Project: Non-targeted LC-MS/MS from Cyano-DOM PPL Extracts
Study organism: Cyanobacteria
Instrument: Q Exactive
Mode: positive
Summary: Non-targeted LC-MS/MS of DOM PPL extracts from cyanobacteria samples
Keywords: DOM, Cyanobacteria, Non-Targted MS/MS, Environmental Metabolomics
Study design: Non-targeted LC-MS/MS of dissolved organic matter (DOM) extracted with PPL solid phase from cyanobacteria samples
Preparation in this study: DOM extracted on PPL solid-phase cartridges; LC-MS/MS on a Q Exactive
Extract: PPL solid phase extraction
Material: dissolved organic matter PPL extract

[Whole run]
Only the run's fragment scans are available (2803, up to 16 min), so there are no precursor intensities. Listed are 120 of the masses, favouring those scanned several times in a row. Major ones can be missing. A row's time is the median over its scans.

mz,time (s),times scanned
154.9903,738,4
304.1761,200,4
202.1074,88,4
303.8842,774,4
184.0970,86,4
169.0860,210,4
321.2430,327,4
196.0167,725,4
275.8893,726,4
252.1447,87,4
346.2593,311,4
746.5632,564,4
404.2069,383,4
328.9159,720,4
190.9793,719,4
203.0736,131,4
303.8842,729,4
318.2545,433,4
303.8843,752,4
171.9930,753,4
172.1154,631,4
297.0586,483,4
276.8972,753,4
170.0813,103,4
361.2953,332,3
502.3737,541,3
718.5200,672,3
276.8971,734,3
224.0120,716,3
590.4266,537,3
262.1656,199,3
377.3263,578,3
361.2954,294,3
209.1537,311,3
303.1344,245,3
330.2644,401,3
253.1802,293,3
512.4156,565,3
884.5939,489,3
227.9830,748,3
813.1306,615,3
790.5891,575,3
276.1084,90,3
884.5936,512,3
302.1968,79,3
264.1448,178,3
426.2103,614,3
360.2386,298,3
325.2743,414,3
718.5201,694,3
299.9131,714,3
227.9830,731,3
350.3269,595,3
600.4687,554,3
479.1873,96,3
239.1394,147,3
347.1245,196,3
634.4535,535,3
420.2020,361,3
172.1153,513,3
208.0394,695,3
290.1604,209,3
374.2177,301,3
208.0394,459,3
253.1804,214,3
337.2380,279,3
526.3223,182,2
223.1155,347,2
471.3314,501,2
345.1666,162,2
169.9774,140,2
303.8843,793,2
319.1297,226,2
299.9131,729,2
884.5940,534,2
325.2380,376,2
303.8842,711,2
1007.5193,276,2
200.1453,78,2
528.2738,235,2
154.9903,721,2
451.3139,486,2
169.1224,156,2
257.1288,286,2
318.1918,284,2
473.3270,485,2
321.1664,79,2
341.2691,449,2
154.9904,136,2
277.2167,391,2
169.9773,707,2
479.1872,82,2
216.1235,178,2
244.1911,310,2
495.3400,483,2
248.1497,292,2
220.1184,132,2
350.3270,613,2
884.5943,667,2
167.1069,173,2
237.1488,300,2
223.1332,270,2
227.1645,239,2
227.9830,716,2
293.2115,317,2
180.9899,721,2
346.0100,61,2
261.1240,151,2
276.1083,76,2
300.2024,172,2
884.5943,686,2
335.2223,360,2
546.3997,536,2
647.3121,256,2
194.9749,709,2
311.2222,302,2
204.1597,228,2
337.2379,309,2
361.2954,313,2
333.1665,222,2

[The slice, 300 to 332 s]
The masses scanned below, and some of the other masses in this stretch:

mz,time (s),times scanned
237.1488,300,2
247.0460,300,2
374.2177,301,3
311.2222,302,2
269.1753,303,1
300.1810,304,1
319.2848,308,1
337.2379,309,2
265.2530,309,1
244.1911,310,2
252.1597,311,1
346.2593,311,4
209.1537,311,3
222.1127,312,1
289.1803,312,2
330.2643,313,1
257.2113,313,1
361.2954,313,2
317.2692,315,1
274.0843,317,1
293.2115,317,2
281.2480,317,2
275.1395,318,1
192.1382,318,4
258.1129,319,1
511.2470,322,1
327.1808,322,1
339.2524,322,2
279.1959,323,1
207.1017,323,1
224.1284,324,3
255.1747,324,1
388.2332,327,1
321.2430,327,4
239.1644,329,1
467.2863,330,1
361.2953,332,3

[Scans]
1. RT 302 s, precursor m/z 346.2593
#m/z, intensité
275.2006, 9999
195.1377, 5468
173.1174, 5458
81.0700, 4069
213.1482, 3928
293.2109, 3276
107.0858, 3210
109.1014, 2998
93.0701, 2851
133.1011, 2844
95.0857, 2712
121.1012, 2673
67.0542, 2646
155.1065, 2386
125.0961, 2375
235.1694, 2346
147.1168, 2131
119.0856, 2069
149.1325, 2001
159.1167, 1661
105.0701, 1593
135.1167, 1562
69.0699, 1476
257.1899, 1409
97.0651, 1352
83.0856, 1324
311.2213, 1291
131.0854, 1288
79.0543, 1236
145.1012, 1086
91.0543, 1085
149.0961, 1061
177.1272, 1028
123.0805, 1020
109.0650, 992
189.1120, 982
C18H36NO5+; most likely C18H32O5 as [M+NH4]+. No structure assigned.
Assigned peaks:
- 67.0542 = C5H7+
- 69.0699 = C5H9+
- 79.0543 = C6H7+
- 81.0700 = C6H9+
- 83.0856 = C6H11+
- 91.0543 = C7H7+
- 93.0701 = C7H9+
- 95.0857 = C7H11+
- 97.0651 = C6H9O+
- 105.0701 = C8H9+
- 107.0858 = C8H11+
- 109.0650 = C7H9O+
- 109.1014 = C8H13+
- 119.0856 = C9H11+
- 121.1012 = C9H13+
- 123.0805 = C8H11O+
- 125.0961 = C8H13O+
- 131.0854 = C10H11+
- 133.1011 = C10H13+
- 135.1167 = C10H15+
- 145.1012 = C11H13+
- 147.1168 = C11H15+
- 149.0961 = C10H13O+
- 149.1325 = C11H17+
- 155.1065 = C9H15O2+
- 159.1167 = C12H15+
- 173.1174 = C9H17O3+
- 177.1272 = C12H17O+
- 189.1120 = C9H17O4+
- 213.1482 = C12H21O3+
- 235.1694 = C15H23O2+
- 257.1899 = C18H25O+
- 275.2006 = C18H27O2+
- 293.2109 = C18H29O3+ (loss of 2 H2O + NH3)
- 311.2213 = C18H31O4+ (loss of H2O + NH3)

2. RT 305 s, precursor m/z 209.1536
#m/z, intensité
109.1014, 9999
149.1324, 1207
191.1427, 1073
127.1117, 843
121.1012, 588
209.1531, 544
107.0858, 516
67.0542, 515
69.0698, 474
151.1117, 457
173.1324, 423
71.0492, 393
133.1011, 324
The ion is C13H21O2+.
Assigned peaks:
- 67.0542 = C5H7+
- 69.0698 = C5H9+
- 107.0858 = C8H11+
- 109.1014 = C8H13+
- 121.1012 = C9H13+ (loss of C4H8O2)
- 127.1117 = C8H15O+ (loss of C5H6O)
- 149.1324 = C11H17+ (loss of C2H4O2)
- 151.1117 = C10H15O+ (loss of C3H6O)
- 173.1324 = C13H17+ (loss of 2 H2O)
- 191.1427 = C13H19O+ (loss of H2O)
- 209.1531 = C13H21O2+ precursor

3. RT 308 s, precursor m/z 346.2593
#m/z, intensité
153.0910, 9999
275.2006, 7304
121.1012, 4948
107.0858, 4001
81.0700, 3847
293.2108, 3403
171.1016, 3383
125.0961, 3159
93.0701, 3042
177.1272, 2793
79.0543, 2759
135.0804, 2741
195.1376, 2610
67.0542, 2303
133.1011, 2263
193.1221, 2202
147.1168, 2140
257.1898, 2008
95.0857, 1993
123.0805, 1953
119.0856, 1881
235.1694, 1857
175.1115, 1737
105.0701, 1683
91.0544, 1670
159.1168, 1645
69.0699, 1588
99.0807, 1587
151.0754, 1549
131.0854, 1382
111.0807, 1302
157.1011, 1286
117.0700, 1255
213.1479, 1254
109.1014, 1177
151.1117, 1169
C18H36NO5+; most likely C18H32O5 as [M+NH4]+. No structure assigned. Likely class: Fatty Acyls.
Assigned peaks:
- 67.0542 = C5H7+
- 69.0699 = C5H9+
- 79.0543 = C6H7+
- 81.0700 = C6H9+
- 91.0544 = C7H7+
- 93.0701 = C7H9+
- 95.0857 = C7H11+
- 99.0807 = C6H11O+
- 105.0701 = C8H9+
- 107.0858 = C8H11+
- 109.1014 = C8H13+
- 111.0807 = C7H11O+
- 117.0700 = C9H9+
- 119.0856 = C9H11+
- 121.1012 = C9H13+
- 123.0805 = C8H11O+
- 125.0961 = C8H13O+
- 131.0854 = C10H11+
- 133.1011 = C10H13+
- 135.0804 = C9H11O+
- 147.1168 = C11H15+
- 151.0754 = C9H11O2+
- 151.1117 = C10H15O+
- 153.0910 = C9H13O2+
- 157.1011 = C12H13+
- 159.1168 = C12H15+
- 171.1016 = C9H15O3+
- 175.1115 = C12H15O+
- 177.1272 = C12H17O+
- 213.1479 = C12H21O3+
- 235.1694 = C15H23O2+
- 257.1898 = C18H25O+
- 275.2006 = C18H27O2+
- 293.2108 = C18H29O3+ (loss of 2 H2O + NH3)

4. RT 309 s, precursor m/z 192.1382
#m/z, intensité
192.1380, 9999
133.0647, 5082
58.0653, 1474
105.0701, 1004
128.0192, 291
The ion is C12H18NO+.
Assigned peaks:
- 58.0653 = C3H8N+
- 105.0701 = C8H9+ (loss of C4H9NO)
- 133.0647 = C9H9O+ (loss of C3H9N)
- 192.1380 = C12H18NO+ precursor

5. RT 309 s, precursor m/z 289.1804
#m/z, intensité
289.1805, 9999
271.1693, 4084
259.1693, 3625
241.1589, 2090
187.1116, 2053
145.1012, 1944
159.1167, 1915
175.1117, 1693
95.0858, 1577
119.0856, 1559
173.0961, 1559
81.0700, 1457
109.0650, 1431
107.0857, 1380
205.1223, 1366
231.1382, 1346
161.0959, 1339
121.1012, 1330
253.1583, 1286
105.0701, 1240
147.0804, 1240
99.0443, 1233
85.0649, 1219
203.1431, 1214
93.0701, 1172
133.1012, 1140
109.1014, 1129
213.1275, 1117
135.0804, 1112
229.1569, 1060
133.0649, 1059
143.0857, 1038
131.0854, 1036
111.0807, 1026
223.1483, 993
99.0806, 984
The ion is C18H25O3+.
Assigned peaks:
- 81.0700 = C6H9+
- 85.0649 = C5H9O+
- 93.0701 = C7H9+
- 95.0858 = C7H11+
- 99.0443 = C5H7O2+
- 99.0806 = C6H11O+
- 105.0701 = C8H9+
- 107.0857 = C8H11+
- 109.0650 = C7H9O+
- 109.1014 = C8H13+
- 111.0807 = C7H11O+
- 119.0856 = C9H11+
- 121.1012 = C9H13+
- 131.0854 = C10H11+
- 133.0649 = C9H9O+
- 133.1012 = C10H13+
- 135.0804 = C9H11O+
- 143.0857 = C11H11+
- 145.1012 = C11H13+
- 147.0804 = C10H11O+
- 159.1167 = C12H15+
- 161.0959 = C11H13O+
- 173.0961 = C12H13O+
- 175.1117 = C12H15O+
- 187.1116 = C13H15O+
- 203.1431 = C14H19O+ (loss of C4H6O2)
- 205.1223 = C13H17O2+ (loss of C5H8O)
- 213.1275 = C15H17O+ (loss of C3H8O2)
- 223.1483 = C17H19+
- 231.1382 = C15H19O2+ (loss of C3H6O)
- 241.1589 = C17H21O+ (loss of CH4O2)
- 253.1583 = C18H21O+ (loss of 2 H2O)
- 259.1693 = C17H23O2+ (loss of CH2O)
- 271.1693 = C18H23O2+ (loss of H2O)
- 289.1805 = C18H25O3+ precursor

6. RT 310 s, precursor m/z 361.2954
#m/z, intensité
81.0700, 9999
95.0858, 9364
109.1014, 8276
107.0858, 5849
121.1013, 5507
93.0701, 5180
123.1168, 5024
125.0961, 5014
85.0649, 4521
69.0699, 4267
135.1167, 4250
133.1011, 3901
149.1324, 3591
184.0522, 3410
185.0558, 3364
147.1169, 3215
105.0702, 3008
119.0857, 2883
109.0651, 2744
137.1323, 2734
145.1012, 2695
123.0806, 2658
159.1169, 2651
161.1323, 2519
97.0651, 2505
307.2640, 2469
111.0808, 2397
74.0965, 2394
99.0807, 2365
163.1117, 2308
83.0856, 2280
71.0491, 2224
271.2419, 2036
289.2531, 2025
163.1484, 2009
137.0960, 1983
C20H41O5+; most likely C20H40O5 as [M+H]+. No structure assigned.
Assigned peaks:
- 69.0699 = C5H9+
- 71.0491 = C4H7O+
- 81.0700 = C6H9+
- 83.0856 = C6H11+
- 85.0649 = C5H9O+
- 93.0701 = C7H9+
- 95.0858 = C7H11+
- 97.0651 = C6H9O+
- 99.0807 = C6H11O+
- 105.0702 = C8H9+
- 107.0858 = C8H11+
- 109.0651 = C7H9O+
- 109.1014 = C8H13+
- 111.0808 = C7H11O+
- 119.0857 = C9H11+
- 121.1013 = C9H13+
- 123.0806 = C8H11O+
- 123.1168 = C9H15+
- 125.0961 = C8H13O+
- 133.1011 = C10H13+
- 135.1167 = C10H15+
- 137.0960 = C9H13O+
- 137.1323 = C10H17+
- 145.1012 = C11H13+
- 147.1169 = C11H15+
- 149.1324 = C11H17+
- 159.1169 = C12H15+
- 161.1323 = C12H17+
- 163.1117 = C11H15O+
- 163.1484 = C12H19+
- 271.2419 = C20H31+
- 289.2531 = C20H33O+
- 307.2640 = C20H35O2+ (loss of 3 H2O)

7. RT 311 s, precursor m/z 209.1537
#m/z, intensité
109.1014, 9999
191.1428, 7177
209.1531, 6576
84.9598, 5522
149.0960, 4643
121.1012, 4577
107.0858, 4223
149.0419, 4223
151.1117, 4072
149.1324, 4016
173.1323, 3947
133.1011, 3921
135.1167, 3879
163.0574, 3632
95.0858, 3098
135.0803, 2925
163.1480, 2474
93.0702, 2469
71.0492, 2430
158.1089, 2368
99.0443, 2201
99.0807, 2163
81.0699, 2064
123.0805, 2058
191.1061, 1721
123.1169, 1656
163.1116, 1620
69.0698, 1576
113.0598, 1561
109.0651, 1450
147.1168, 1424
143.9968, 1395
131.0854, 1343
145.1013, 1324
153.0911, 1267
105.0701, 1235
The ion is C13H21O2+.
Assigned peaks:
- 69.0698 = C5H9+
- 71.0492 = C4H7O+
- 81.0699 = C6H9+
- 93.0702 = C7H9+
- 95.0858 = C7H11+
- 99.0443 = C5H7O2+
- 99.0807 = C6H11O+
- 105.0701 = C8H9+
- 107.0858 = C8H11+
- 109.0651 = C7H9O+
- 109.1014 = C8H13+
- 113.0598 = C6H9O2+ (loss of C7H12)
- 121.1012 = C9H13+ (loss of C4H8O2)
- 123.0805 = C8H11O+ (loss of C5H10O)
- 123.1169 = C9H15+ (loss of C4H6O2)
- 131.0854 = C10H11+
- 133.1011 = C10H13+ (loss of C3H8O2)
- 135.0803 = C9H11O+ (loss of C4H10O)
- 135.1167 = C10H15+ (loss of C3H6O2)
- 145.1013 = C11H13+
- 147.1168 = C11H15+ (loss of C2H6O2)
- 149.0960 = C10H13O+ (loss of C3H8O)
- 149.1324 = C11H17+ (loss of C2H4O2)
- 151.1117 = C10H15O+ (loss of C3H6O)
- 153.0911 = C9H13O2+ (loss of C4H8)
- 158.1089 = C12H14+•
- 163.1116 = C11H15O+ (loss of C2H6O)
- 163.1480 = C12H19+ (loss of CH2O2)
- 173.1323 = C13H17+ (loss of 2 H2O)
- 191.1428 = C13H19O+ (loss of H2O)
- 209.1531 = C13H21O2+ precursor

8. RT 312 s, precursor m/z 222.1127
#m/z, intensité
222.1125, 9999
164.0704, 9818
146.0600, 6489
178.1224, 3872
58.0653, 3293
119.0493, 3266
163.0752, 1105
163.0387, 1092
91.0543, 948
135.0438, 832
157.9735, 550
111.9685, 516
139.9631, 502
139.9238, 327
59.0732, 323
The ion is C12H16NO3+.
Assigned peaks:
- 58.0653 = C3H8N+
- 91.0543 = C7H7+
- 119.0493 = C8H7O+
- 135.0438 = C8H7O2+ (loss of C4H9NO)
- 146.0600 = C9H8NO+ (loss of C3H8O2)
- 163.0387 = C9H7O3+ (loss of C3H9N)
- 163.0752 = C10H11O2+ (loss of C2H5NO)
- 164.0704 = C9H10NO2+ (loss of C3H6O)
- 178.1224 = C11H16NO+ (loss of CO2)
- 222.1125 = C12H16NO3+ precursor
Ranked candidates for C12H16NO3 [M]+:
- C[N+](C)(C)C(C(=O)O)C(=O)c1ccccc1 (in silico): 0.08
- C[N+](C)(C)CC(=O)c1ccc(C(=O)O)cc1 (in silico): 0.03
- C[N+](C)(C)CC(=O)c1ccccc1C(=O)O (in silico): 0.03
- none of these: 0.86

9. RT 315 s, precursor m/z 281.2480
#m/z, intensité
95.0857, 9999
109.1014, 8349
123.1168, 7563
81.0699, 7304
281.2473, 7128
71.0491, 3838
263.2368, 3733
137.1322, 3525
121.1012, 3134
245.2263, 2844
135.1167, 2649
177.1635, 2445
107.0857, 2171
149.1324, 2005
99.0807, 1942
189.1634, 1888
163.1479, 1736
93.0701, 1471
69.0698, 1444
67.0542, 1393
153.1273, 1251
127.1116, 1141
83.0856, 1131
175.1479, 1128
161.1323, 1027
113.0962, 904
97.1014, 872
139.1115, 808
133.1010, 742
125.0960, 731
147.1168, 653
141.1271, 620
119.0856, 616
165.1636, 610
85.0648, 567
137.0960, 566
The ion is C18H33O2+.
Assigned peaks:
- 67.0542 = C5H7+
- 69.0698 = C5H9+
- 71.0491 = C4H7O+
- 81.0699 = C6H9+
- 83.0856 = C6H11+
- 85.0648 = C5H9O+
- 93.0701 = C7H9+
- 95.0857 = C7H11+
- 97.1014 = C7H13+
- 99.0807 = C6H11O+
- 107.0857 = C8H11+
- 109.1014 = C8H13+
- 113.0962 = C7H13O+
- 119.0856 = C9H11+
- 121.1012 = C9H13+
- 123.1168 = C9H15+
- 125.0960 = C8H13O+
- 127.1116 = C8H15O+
- 133.1010 = C10H13+
- 135.1167 = C10H15+
- 137.0960 = C9H13O+
- 137.1322 = C10H17+
- 139.1115 = C9H15O+
- 141.1271 = C9H17O+
- 147.1168 = C11H15+
- 149.1324 = C11H17+
- 153.1273 = C10H17O+
- 163.1479 = C12H19+
- 165.1636 = C12H21+
- 177.1635 = C13H21+
- 245.2263 = C18H29+ (loss of 2 H2O)
- 263.2368 = C18H31O+ (loss of H2O)
- 281.2473 = C18H33O2+ precursor

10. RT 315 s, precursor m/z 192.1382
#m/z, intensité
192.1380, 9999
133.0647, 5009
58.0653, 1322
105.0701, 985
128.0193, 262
The ion is C12H18NO+.
Assigned peaks:
- 58.0653 = C3H8N+
- 105.0701 = C8H9+ (loss of C4H9NO)
- 133.0647 = C9H9O+ (loss of C3H9N)
- 192.1380 = C12H18NO+ precursor

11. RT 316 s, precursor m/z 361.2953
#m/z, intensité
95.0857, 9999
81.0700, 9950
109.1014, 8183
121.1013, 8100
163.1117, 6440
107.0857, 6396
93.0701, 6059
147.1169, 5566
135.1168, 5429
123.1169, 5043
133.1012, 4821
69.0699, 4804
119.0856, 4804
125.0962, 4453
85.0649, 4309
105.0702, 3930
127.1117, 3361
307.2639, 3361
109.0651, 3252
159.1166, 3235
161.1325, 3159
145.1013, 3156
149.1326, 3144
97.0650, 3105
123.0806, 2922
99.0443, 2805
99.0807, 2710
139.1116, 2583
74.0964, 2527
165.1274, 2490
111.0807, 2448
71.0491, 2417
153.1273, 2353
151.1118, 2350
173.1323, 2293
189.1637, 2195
C20H41O5+; most likely C20H40O5 as [M+H]+. No structure assigned.
Assigned peaks:
- 69.0699 = C5H9+
- 71.0491 = C4H7O+
- 81.0700 = C6H9+
- 85.0649 = C5H9O+
- 93.0701 = C7H9+
- 95.0857 = C7H11+
- 97.0650 = C6H9O+
- 99.0443 = C5H7O2+
- 99.0807 = C6H11O+
- 105.0702 = C8H9+
- 107.0857 = C8H11+
- 109.0651 = C7H9O+
- 109.1014 = C8H13+
- 111.0807 = C7H11O+
- 119.0856 = C9H11+
- 121.1013 = C9H13+
- 123.0806 = C8H11O+
- 123.1169 = C9H15+
- 125.0962 = C8H13O+
- 127.1117 = C8H15O+
- 133.1012 = C10H13+
- 135.1168 = C10H15+
- 139.1116 = C9H15O+
- 145.1013 = C11H13+
- 147.1169 = C11H15+
- 149.1326 = C11H17+
- 151.1118 = C10H15O+
- 153.1273 = C10H17O+
- 159.1166 = C12H15+
- 161.1325 = C12H17+
- 163.1117 = C11H15O+
- 165.1274 = C11H17O+
- 173.1323 = C13H17+
- 189.1637 = C14H21+
- 307.2639 = C20H35O2+ (loss of 3 H2O)

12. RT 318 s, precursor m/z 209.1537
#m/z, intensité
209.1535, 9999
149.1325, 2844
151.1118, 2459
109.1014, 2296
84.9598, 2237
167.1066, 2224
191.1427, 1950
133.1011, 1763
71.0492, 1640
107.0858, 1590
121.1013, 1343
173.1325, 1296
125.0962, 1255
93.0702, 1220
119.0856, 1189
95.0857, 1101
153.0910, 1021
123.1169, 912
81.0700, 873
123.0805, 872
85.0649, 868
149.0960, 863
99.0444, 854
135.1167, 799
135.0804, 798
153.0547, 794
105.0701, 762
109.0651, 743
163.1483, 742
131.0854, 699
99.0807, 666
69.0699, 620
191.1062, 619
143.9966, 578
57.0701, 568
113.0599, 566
The ion is C13H21O2+.
Assigned peaks:
- 57.0701 = C4H9+
- 69.0699 = C5H9+
- 71.0492 = C4H7O+
- 81.0700 = C6H9+
- 85.0649 = C5H9O+
- 93.0702 = C7H9+
- 95.0857 = C7H11+
- 99.0444 = C5H7O2+
- 99.0807 = C6H11O+
- 105.0701 = C8H9+
- 107.0858 = C8H11+
- 109.0651 = C7H9O+
- 109.1014 = C8H13+
- 113.0599 = C6H9O2+ (loss of C7H12)
- 119.0856 = C9H11+ (loss of C4H10O2)
- 121.1013 = C9H13+ (loss of C4H8O2)
- 123.0805 = C8H11O+ (loss of C5H10O)
- 123.1169 = C9H15+ (loss of C4H6O2)
- 125.0962 = C8H13O+ (loss of C5H8O)
- 131.0854 = C10H11+
- 133.1011 = C10H13+ (loss of C3H8O2)
- 135.0804 = C9H11O+ (loss of C4H10O)
- 135.1167 = C10H15+ (loss of C3H6O2)
- 149.0960 = C10H13O+ (loss of C3H8O)
- 149.1325 = C11H17+ (loss of C2H4O2)
- 151.1118 = C10H15O+ (loss of C3H6O)
- 153.0910 = C9H13O2+ (loss of C4H8)
- 163.1483 = C12H19+ (loss of CH2O2)
- 167.1066 = C10H15O2+ (loss of C3H6)
- 173.1325 = C13H17+ (loss of 2 H2O)
- 191.1427 = C13H19O+ (loss of H2O)
- 209.1535 = C13H21O2+ precursor

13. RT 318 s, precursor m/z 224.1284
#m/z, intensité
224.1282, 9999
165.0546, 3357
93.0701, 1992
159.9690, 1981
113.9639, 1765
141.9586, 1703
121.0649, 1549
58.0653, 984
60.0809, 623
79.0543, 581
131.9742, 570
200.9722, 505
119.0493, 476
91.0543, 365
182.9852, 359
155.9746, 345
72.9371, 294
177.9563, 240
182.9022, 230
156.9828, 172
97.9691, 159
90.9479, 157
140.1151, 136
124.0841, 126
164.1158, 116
The ion is C12H18NO3+.
Assigned peaks:
- 58.0653 = C3H8N+
- 60.0809 = C3H10N+
- 79.0543 = C6H7+
- 91.0543 = C7H7+
- 93.0701 = C7H9+
- 119.0493 = C8H7O+
- 121.0649 = C8H9O+
- 165.0546 = C9H9O3+ (loss of C3H9N)
- 224.1282 = C12H18NO3+ precursor

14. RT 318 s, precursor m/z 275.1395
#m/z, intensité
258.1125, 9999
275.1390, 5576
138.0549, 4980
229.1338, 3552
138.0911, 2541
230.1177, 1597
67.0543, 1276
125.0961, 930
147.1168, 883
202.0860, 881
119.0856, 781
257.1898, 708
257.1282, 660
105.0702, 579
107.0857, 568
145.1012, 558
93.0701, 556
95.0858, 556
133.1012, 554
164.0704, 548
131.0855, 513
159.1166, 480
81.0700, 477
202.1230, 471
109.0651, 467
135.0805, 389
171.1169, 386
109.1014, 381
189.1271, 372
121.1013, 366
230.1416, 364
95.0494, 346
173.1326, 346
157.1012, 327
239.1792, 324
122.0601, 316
C15H19N2O3+; most likely C15H18N2O3 as [M+H]+. No structure assigned.
Assigned peaks:
- 67.0543 = C5H7+
- 81.0700 = C6H9+
- 93.0701 = C7H9+
- 95.0858 = C7H11+
- 105.0702 = C8H9+
- 107.0857 = C8H11+
- 109.0651 = C7H9O+
- 119.0856 = C9H11+
- 125.0961 = C8H13O+
- 131.0855 = C10H11+
- 133.1012 = C10H13+
- 138.0549 = C7H8NO2+
- 138.0911 = C8H12NO+
- 145.1012 = C11H13+
- 147.1168 = C11H15+
- 159.1166 = C12H15+
- 164.0704 = C9H10NO2+
- 202.0860 = C12H12NO2+ (loss of C3H7NO)
- 202.1230 = C13H16NO+ (loss of C2H3NO2)
- 229.1338 = C14H17N2O+ (loss of CH2O2)
- 230.1177 = C14H16NO2+ (loss of CH3NO)
- 257.1282 = C15H17N2O2+ (loss of H2O)
- 258.1125 = C15H16NO3+ (loss of NH3)
- 275.1390 = C15H19N2O3+ precursor

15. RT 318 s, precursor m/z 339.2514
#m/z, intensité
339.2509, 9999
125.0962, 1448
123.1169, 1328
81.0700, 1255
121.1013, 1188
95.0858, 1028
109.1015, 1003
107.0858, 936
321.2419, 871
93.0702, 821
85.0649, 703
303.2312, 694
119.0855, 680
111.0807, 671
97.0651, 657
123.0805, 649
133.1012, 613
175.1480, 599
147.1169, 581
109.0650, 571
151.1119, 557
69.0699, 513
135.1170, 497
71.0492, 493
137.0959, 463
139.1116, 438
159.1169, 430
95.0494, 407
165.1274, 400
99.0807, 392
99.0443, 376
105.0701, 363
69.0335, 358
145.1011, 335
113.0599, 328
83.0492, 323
C18H36NaO4+; most likely C18H36O4 as [M+Na]+. No structure assigned. Another ion of the same compound would help confirm this.
Assigned peaks:
- 69.0335 = C4H5O+
- 69.0699 = C5H9+
- 71.0492 = C4H7O+
- 81.0700 = C6H9+
- 83.0492 = C5H7O+
- 85.0649 = C5H9O+
- 93.0702 = C7H9+
- 95.0494 = C6H7O+
- 95.0858 = C7H11+
- 97.0651 = C6H9O+
- 99.0443 = C5H7O2+
- 99.0807 = C6H11O+
- 105.0701 = C8H9+
- 107.0858 = C8H11+
- 109.0650 = C7H9O+
- 109.1015 = C8H13+
- 111.0807 = C7H11O+
- 113.0599 = C6H9O2+
- 119.0855 = C9H11+
- 121.1013 = C9H13+
- 123.0805 = C8H11O+
- 123.1169 = C9H15+
- 125.0962 = C8H13O+
- 133.1012 = C10H13+
- 135.1170 = C10H15+
- 137.0959 = C9H13O+
- 139.1116 = C9H15O+
- 145.1011 = C11H13+
- 147.1169 = C11H15+
- 151.1119 = C10H15O+
- 159.1169 = C12H15+
- 165.1274 = C11H17O+
- 175.1480 = C13H19+
- 339.2509 = C18H36NaO4+ precursor

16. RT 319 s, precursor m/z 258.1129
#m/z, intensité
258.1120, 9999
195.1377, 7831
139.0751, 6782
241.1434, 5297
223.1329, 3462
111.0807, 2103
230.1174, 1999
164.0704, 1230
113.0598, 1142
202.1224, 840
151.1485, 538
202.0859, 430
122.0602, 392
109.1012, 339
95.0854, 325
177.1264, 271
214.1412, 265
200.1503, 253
Appears at about the same time as scan 14, and the two masses fit one molecule, C15H18N2O3, as [M+H]+ there and [M+H-NH3]+ here. That would make the ion C15H16NO3+.

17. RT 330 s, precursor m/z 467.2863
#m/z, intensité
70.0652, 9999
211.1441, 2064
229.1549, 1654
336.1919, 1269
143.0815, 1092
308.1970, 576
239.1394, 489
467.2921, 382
C23H39N4O6+; most likely C23H38N4O6 as [M+H]+. No structure assigned.
Assigned peaks:
- 70.0652 = C4H8N+
- 143.0815 = C6H11N2O2+
- 211.1441 = C11H19N2O2+
- 229.1549 = C11H21N2O3+
- 239.1394 = C12H19N2O3+
- 308.1970 = C16H26N3O3+
- 336.1919 = C17H26N3O4+
- 467.2921 = C23H39N4O6+ precursor

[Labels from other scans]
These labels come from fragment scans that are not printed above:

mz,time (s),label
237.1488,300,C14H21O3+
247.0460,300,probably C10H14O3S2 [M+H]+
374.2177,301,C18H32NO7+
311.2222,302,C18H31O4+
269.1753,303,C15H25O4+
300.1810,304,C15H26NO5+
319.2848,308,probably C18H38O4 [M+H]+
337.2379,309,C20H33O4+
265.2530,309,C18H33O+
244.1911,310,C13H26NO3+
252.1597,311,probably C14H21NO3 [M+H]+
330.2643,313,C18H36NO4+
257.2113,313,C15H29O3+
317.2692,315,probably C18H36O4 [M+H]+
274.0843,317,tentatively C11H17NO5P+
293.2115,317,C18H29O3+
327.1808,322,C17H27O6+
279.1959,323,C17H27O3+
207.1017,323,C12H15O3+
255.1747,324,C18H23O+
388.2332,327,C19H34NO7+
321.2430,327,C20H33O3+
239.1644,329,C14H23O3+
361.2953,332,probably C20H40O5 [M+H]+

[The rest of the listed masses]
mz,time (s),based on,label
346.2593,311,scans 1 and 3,probably C18H32O5 [M+NH4]+
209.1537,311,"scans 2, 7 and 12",C13H21O2+
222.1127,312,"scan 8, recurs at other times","C12H16NO3+ (perhaps background, or a peak's tail)"
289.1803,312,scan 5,C18H25O3+
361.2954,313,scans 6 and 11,probably C20H40O5 [M+H]+
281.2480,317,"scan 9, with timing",probably [M+H-2H2O]+ of the molecule that gives 317.2692 (C18H36O4)
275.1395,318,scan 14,probably C15H18N2O3 [M+H]+
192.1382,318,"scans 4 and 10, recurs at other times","C12H18NO+ (perhaps background, or a peak's tail)"
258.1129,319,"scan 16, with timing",probably [M+H-NH3]+ of the molecule that gives 275.1395 (C15H18N2O3)
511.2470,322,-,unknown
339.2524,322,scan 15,probably C18H36O4 [M+Na]+
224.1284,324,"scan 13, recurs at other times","C12H18NO3+ (perhaps background, or a peak's tail)"
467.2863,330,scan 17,probably C23H38N4O6 [M+H]+

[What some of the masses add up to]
- At 315 s, 2 masses probably come from one molecule, C18H36O4: 317.2692 [M+H]+ and 281.2480 [M+H-2H2O]+.
- At 318 s, 2 masses probably come from one molecule, C15H18N2O3: 275.1395 [M+H]+ and 258.1129 [M+H-NH3]+.